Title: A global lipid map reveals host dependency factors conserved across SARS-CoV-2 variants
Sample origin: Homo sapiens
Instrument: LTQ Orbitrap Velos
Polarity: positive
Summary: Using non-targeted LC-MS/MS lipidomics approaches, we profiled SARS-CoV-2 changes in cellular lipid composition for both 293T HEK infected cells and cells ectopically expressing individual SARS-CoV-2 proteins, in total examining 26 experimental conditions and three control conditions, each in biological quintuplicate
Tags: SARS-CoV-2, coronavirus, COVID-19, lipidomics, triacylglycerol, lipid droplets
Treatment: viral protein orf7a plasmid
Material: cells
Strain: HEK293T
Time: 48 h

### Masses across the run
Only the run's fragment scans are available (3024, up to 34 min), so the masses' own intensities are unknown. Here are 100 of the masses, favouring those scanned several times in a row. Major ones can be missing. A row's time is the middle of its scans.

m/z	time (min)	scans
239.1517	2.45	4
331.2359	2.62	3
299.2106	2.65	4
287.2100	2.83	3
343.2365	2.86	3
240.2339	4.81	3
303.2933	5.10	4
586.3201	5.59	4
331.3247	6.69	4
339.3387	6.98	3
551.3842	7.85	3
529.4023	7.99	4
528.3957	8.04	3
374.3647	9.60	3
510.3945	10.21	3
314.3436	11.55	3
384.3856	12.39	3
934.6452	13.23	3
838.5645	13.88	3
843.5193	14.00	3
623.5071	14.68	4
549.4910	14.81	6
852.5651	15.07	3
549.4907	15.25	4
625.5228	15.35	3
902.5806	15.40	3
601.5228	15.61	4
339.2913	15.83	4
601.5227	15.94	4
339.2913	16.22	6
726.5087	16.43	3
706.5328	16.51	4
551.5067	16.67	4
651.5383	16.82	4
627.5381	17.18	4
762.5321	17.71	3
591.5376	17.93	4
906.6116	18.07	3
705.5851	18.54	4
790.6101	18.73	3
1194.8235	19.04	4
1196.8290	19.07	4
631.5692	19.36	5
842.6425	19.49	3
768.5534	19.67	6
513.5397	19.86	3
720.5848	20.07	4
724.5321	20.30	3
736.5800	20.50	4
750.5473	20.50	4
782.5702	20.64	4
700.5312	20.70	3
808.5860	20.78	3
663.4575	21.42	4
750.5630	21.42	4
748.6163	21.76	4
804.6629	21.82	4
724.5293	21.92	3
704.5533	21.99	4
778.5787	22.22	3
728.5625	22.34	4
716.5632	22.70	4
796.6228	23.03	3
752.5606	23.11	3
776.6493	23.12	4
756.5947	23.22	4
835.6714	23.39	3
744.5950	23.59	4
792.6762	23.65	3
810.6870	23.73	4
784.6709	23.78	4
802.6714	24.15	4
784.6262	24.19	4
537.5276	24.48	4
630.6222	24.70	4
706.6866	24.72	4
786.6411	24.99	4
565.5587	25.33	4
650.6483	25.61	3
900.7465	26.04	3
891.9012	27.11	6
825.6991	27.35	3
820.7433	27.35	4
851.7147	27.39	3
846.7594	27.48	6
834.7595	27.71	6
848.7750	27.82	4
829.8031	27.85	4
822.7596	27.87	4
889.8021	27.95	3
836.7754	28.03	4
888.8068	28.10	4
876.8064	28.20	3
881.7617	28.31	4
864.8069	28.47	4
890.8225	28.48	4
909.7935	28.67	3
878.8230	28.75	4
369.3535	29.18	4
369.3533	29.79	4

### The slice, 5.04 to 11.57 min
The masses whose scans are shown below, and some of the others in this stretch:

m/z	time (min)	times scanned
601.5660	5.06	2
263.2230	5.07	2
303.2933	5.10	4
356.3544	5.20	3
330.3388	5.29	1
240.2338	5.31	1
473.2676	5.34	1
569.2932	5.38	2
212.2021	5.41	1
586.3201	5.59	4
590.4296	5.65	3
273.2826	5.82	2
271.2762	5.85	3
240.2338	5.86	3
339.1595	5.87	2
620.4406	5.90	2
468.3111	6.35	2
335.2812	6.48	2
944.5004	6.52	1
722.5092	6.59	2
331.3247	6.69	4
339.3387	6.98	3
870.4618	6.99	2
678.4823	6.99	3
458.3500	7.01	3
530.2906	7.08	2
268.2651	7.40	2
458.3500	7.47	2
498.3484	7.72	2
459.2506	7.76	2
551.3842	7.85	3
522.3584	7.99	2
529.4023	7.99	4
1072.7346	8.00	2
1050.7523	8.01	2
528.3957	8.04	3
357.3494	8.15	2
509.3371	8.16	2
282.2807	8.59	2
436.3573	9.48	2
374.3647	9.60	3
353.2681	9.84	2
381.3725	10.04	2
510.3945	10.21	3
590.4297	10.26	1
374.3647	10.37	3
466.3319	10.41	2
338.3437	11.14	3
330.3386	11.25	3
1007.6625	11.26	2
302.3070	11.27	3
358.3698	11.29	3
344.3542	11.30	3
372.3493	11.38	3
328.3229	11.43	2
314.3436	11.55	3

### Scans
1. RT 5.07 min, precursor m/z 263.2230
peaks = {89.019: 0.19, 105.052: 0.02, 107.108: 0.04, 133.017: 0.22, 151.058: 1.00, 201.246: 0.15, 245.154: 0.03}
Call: The ion is C14H31O4+. This scan alone may not settle the call. Some main peaks are unassigned, so the spectrum may be mixed.

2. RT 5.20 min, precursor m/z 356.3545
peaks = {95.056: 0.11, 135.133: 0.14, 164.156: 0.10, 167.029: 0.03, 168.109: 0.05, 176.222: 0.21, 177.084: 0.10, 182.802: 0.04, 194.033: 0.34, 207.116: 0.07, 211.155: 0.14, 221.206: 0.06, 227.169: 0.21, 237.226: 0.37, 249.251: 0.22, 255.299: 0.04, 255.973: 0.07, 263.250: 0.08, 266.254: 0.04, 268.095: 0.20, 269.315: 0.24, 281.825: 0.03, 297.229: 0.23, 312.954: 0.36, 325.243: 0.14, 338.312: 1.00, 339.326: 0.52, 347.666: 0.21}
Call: The ion is C22H46NO2+. Some main peaks are unassigned, so the spectrum may be mixed.

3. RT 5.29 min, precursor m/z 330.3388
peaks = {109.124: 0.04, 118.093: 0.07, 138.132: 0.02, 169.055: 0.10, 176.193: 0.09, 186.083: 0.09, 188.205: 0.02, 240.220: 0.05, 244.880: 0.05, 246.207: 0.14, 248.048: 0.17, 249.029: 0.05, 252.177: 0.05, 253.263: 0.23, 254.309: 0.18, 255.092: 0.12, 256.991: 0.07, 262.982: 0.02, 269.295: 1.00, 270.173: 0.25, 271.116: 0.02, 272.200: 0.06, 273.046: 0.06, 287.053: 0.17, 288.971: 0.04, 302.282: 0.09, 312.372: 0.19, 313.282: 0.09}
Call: Ion formula probably C20H44NO2+. Some main peaks are unassigned, so the spectrum may be mixed.

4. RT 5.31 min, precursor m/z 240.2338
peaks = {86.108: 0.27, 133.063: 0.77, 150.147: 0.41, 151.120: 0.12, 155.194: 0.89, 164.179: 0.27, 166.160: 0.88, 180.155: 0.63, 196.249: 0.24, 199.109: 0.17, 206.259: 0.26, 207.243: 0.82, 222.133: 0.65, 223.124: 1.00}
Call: Ion formula probably C15H30NO+. This scan alone may not settle the call. Some main peaks are unassigned, so the spectrum may be mixed.

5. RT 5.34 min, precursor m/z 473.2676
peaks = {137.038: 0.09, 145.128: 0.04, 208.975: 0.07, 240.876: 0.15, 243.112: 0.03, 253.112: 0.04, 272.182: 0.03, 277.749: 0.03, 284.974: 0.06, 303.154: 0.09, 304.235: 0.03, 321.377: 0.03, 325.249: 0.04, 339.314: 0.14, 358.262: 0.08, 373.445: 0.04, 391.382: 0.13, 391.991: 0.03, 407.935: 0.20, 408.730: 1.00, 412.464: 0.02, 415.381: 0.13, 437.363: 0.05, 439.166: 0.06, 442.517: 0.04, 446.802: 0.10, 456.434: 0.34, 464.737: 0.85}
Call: Ion formula probably C26H37N2O6+. This scan alone may not settle the call. Some main peaks are unassigned, so the spectrum may be mixed.

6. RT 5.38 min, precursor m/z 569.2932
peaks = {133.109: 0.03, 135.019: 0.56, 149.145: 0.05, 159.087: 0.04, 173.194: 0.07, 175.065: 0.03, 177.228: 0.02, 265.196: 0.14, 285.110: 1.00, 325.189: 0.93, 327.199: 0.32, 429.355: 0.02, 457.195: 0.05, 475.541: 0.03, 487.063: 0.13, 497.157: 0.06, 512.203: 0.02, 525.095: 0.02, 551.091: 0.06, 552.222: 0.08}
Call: Ion formula probably C36H41O6+. This scan alone may not settle the call. Some main peaks are unassigned, so the spectrum may be mixed.

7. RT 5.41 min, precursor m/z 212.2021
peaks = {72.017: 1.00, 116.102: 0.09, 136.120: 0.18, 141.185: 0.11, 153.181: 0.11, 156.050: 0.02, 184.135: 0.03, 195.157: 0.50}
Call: Ion formula probably C13H26NO+. Some main peaks are unassigned, so the spectrum may be mixed.

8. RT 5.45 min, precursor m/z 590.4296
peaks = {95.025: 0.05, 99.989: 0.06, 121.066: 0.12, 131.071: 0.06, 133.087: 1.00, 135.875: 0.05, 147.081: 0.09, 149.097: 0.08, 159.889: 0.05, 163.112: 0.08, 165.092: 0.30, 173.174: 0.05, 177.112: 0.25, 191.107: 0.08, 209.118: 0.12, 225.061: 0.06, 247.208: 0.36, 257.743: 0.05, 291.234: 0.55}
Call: Tentatively CCCCCCCCCc1ccc(OCCOCCOCCOCCOCCOCCOCCOCCO)cc1 or a related isomer (C31H56O9, [M+NH4]+).
Possible structures for C31H56O9 [M+NH4]+ (probability): CCCCCCCCCc1ccc(OCCOCCOCCOCCOCCOCCOCCOCCO)cc1: 29%; CCC(C)CCC(CC)c1ccc(OCCOCCOCCOCCOCCOCCOCCOCCO)cc1: 4%; CCCCCCC(C)(C)c1ccc(OCCOCCOCCOCCOCCOCCOCCOCCO)cc1: 4%; CCCCC(CCCC)c1ccc(OCCOCCOCCOCCOCCOCCOCCOCCO)cc1: 3%; other: 60%
Peak formulas, by exact mass: 291.234 C19H31O2+; 247.208 C17H27O+; 209.118 C12H17O3+; 165.092 C10H13O2+; 163.112 C11H15O+; 149.097 C10H13O+; 147.081 C10H11O+; 131.071 C6H11O3+; 121.066 C8H9O+

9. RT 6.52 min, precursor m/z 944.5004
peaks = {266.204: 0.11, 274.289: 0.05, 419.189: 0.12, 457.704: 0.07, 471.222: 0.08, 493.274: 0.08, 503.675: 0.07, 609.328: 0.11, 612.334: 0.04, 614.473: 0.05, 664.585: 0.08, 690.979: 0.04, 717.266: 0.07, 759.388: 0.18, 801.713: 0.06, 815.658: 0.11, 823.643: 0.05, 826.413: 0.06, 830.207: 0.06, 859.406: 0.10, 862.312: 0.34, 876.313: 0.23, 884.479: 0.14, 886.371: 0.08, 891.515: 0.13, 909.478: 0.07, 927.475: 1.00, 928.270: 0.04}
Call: Mass differences fit NH3 to 927.475, C2H4O2 to 884.479.

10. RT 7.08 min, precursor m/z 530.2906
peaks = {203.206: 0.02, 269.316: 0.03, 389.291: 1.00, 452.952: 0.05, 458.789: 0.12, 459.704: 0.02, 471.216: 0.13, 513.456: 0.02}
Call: The ion is C26H45NO8P+. This scan alone may not settle the call.

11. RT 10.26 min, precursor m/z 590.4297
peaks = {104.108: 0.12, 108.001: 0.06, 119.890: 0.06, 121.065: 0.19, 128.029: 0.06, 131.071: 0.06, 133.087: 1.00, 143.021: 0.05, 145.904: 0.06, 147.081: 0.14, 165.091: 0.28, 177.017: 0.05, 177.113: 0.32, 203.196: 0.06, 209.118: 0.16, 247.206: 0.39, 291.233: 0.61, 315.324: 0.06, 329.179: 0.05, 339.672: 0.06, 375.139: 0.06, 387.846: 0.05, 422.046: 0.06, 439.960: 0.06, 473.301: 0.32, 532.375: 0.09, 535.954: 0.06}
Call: The ion is C31H60NO9+.
Peak formulas, by exact mass: 473.301 C24H43NO8+•; 291.233 C19H31O2+; 247.206 C17H27O+; 209.118 C12H17O3+; 165.091 C10H13O2+; 147.081 C10H11O+; 131.071 C6H11O3+; 121.065 C8H9O+

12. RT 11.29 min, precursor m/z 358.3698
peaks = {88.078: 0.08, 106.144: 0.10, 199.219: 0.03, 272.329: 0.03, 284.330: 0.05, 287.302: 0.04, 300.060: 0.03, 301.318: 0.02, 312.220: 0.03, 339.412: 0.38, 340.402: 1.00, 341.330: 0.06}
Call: Ion formula probably C22H48NO2+.

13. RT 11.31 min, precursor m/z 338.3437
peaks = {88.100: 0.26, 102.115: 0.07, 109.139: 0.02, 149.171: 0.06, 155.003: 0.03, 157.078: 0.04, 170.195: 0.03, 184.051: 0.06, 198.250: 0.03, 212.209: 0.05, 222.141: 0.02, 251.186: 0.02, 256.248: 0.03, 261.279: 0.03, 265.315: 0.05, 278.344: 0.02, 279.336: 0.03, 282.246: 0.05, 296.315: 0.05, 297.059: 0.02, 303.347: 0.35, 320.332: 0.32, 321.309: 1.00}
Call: Ion formula probably C22H44NO+. This scan alone may not settle the call. Some main peaks are unassigned, so the spectrum may be mixed.

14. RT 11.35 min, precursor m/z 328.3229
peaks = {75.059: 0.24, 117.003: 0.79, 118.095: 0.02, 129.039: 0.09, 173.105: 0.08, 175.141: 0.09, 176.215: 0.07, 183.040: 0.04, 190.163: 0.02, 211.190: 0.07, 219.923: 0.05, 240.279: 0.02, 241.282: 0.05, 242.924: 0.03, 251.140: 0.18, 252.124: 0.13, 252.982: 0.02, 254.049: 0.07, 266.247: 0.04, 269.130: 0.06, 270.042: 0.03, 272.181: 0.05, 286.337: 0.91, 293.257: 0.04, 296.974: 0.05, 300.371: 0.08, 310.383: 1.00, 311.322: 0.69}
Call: Ion formula probably C20H42NO2+. Some main peaks are unassigned, so the spectrum may be mixed.

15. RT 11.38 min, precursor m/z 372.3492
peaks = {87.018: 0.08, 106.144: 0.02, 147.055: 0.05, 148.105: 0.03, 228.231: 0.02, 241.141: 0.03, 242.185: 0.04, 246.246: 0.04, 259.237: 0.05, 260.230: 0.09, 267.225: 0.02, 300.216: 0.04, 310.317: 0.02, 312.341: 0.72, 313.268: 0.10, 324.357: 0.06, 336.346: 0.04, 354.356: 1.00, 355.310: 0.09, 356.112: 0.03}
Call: Ion formula probably C22H46NO3+. Some main peaks are unassigned, so the spectrum may be mixed.

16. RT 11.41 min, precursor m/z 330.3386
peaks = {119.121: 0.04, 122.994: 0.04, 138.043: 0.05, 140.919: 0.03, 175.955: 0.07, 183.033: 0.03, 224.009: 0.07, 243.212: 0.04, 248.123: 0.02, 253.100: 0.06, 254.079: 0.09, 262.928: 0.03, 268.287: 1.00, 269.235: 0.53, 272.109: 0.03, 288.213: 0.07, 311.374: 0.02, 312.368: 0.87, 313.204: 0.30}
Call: Ion formula probably C20H44NO2+. Some main peaks are unassigned, so the spectrum may be mixed.

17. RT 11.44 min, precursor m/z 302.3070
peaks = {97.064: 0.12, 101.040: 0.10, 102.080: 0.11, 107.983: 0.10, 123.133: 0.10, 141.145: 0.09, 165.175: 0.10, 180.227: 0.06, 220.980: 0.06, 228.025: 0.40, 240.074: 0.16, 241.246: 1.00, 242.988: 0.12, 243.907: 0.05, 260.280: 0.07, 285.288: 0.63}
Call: The ion is C18H40NO2+. Some main peaks are unassigned, so the spectrum may be mixed.

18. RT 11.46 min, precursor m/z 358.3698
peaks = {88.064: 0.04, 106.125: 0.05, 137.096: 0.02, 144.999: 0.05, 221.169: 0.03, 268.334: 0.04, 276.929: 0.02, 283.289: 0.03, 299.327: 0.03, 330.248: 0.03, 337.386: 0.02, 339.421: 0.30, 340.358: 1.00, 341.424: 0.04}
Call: The ion is C22H48NO2+.

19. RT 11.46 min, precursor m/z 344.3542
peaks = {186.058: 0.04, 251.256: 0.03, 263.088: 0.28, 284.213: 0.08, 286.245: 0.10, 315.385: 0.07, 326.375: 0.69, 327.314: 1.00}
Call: Ion formula probably C21H46NO2+. This scan alone may not settle the call. Some main peaks are unassigned, so the spectrum may be mixed.

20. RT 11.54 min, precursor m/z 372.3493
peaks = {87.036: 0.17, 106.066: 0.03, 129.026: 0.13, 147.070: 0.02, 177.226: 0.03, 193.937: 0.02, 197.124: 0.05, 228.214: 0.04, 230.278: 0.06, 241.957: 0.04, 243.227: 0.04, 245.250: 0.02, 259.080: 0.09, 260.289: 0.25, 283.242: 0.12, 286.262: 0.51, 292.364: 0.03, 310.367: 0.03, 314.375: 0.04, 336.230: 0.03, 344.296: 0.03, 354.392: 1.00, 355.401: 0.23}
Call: Ion formula probably C22H46NO3+. Some main peaks are unassigned, so the spectrum may be mixed.

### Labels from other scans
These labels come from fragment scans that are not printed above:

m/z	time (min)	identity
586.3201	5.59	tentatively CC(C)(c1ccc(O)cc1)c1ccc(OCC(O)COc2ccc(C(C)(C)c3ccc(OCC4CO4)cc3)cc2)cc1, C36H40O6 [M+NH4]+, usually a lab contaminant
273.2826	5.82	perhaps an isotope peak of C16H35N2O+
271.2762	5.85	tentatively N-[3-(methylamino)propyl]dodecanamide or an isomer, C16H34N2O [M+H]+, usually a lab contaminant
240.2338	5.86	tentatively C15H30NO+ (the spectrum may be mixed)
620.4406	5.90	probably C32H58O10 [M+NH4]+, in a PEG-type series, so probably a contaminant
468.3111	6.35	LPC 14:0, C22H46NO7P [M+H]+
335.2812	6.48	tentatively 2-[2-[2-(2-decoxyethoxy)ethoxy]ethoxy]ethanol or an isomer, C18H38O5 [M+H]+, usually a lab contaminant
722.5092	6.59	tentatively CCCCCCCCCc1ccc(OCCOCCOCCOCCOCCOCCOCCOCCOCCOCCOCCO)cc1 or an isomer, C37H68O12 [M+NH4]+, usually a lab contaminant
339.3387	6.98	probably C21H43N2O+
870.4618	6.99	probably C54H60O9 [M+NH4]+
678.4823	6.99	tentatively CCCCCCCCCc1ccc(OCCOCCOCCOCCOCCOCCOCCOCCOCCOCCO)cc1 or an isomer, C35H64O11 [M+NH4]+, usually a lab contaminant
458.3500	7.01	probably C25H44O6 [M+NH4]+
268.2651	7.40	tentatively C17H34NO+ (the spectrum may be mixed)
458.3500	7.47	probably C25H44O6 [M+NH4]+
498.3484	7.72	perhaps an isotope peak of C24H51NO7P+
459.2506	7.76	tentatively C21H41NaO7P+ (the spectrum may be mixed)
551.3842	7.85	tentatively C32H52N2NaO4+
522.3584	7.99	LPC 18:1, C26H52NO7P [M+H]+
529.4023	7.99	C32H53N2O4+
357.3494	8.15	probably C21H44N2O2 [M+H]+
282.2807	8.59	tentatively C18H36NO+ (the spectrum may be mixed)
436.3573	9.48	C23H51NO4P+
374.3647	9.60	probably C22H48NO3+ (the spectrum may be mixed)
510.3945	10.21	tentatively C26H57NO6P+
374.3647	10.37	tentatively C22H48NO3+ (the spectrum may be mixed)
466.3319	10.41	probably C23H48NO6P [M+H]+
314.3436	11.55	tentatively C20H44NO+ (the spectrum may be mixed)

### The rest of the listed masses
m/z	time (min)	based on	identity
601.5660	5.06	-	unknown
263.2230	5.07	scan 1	probably C14H31O4+ (the spectrum may be mixed)
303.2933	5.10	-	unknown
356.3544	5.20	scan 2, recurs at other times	probably C22H46NO2+ (the spectrum may be mixed) (perhaps background, or a peak's tail)
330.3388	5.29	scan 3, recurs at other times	tentatively C20H44NO2+ (the spectrum may be mixed) (perhaps background, or a peak's tail)
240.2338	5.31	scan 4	tentatively C15H30NO+ (the spectrum may be mixed)
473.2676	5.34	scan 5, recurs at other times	tentatively C26H37N2O6+ (the spectrum may be mixed) (perhaps background, or a peak's tail)
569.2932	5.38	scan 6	tentatively C36H41O6+ (the spectrum may be mixed)
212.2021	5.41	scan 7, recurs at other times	tentatively C13H26NO+ (the spectrum may be mixed) (perhaps background, or a peak's tail)
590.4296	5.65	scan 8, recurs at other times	tentatively CCCCCCCCCc1ccc(OCCOCCOCCOCCOCCOCCOCCOCCO)cc1 or an isomer, C31H56O9 [M+NH4]+, usually a lab contaminant (perhaps background, or a peak's tail)
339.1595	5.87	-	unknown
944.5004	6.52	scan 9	unknown
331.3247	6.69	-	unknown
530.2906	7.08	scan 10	probably C26H45NO8P+
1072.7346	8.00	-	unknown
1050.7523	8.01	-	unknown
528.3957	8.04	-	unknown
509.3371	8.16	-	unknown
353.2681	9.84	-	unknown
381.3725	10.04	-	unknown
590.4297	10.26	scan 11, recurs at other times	C31H60NO9+ (perhaps background, or a peak's tail)
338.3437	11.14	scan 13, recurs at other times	tentatively C22H44NO+ (the spectrum may be mixed) (perhaps background, or a peak's tail)
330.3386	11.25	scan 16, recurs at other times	tentatively C20H44NO2+ (the spectrum may be mixed) (perhaps background, or a peak's tail)
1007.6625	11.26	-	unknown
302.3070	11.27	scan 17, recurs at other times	probably C18H40NO2+ (the spectrum may be mixed) (perhaps background, or a peak's tail)
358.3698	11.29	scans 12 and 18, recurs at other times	tentatively C22H48NO2+ (perhaps background, or a peak's tail)
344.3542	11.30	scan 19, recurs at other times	tentatively C21H46NO2+ (the spectrum may be mixed) (perhaps background, or a peak's tail)
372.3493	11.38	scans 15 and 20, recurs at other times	tentatively C22H46NO3+ (the spectrum may be mixed) (perhaps background, or a peak's tail)
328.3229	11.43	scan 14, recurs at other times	tentatively C20H42NO2+ (the spectrum may be mixed) (perhaps background, or a peak's tail)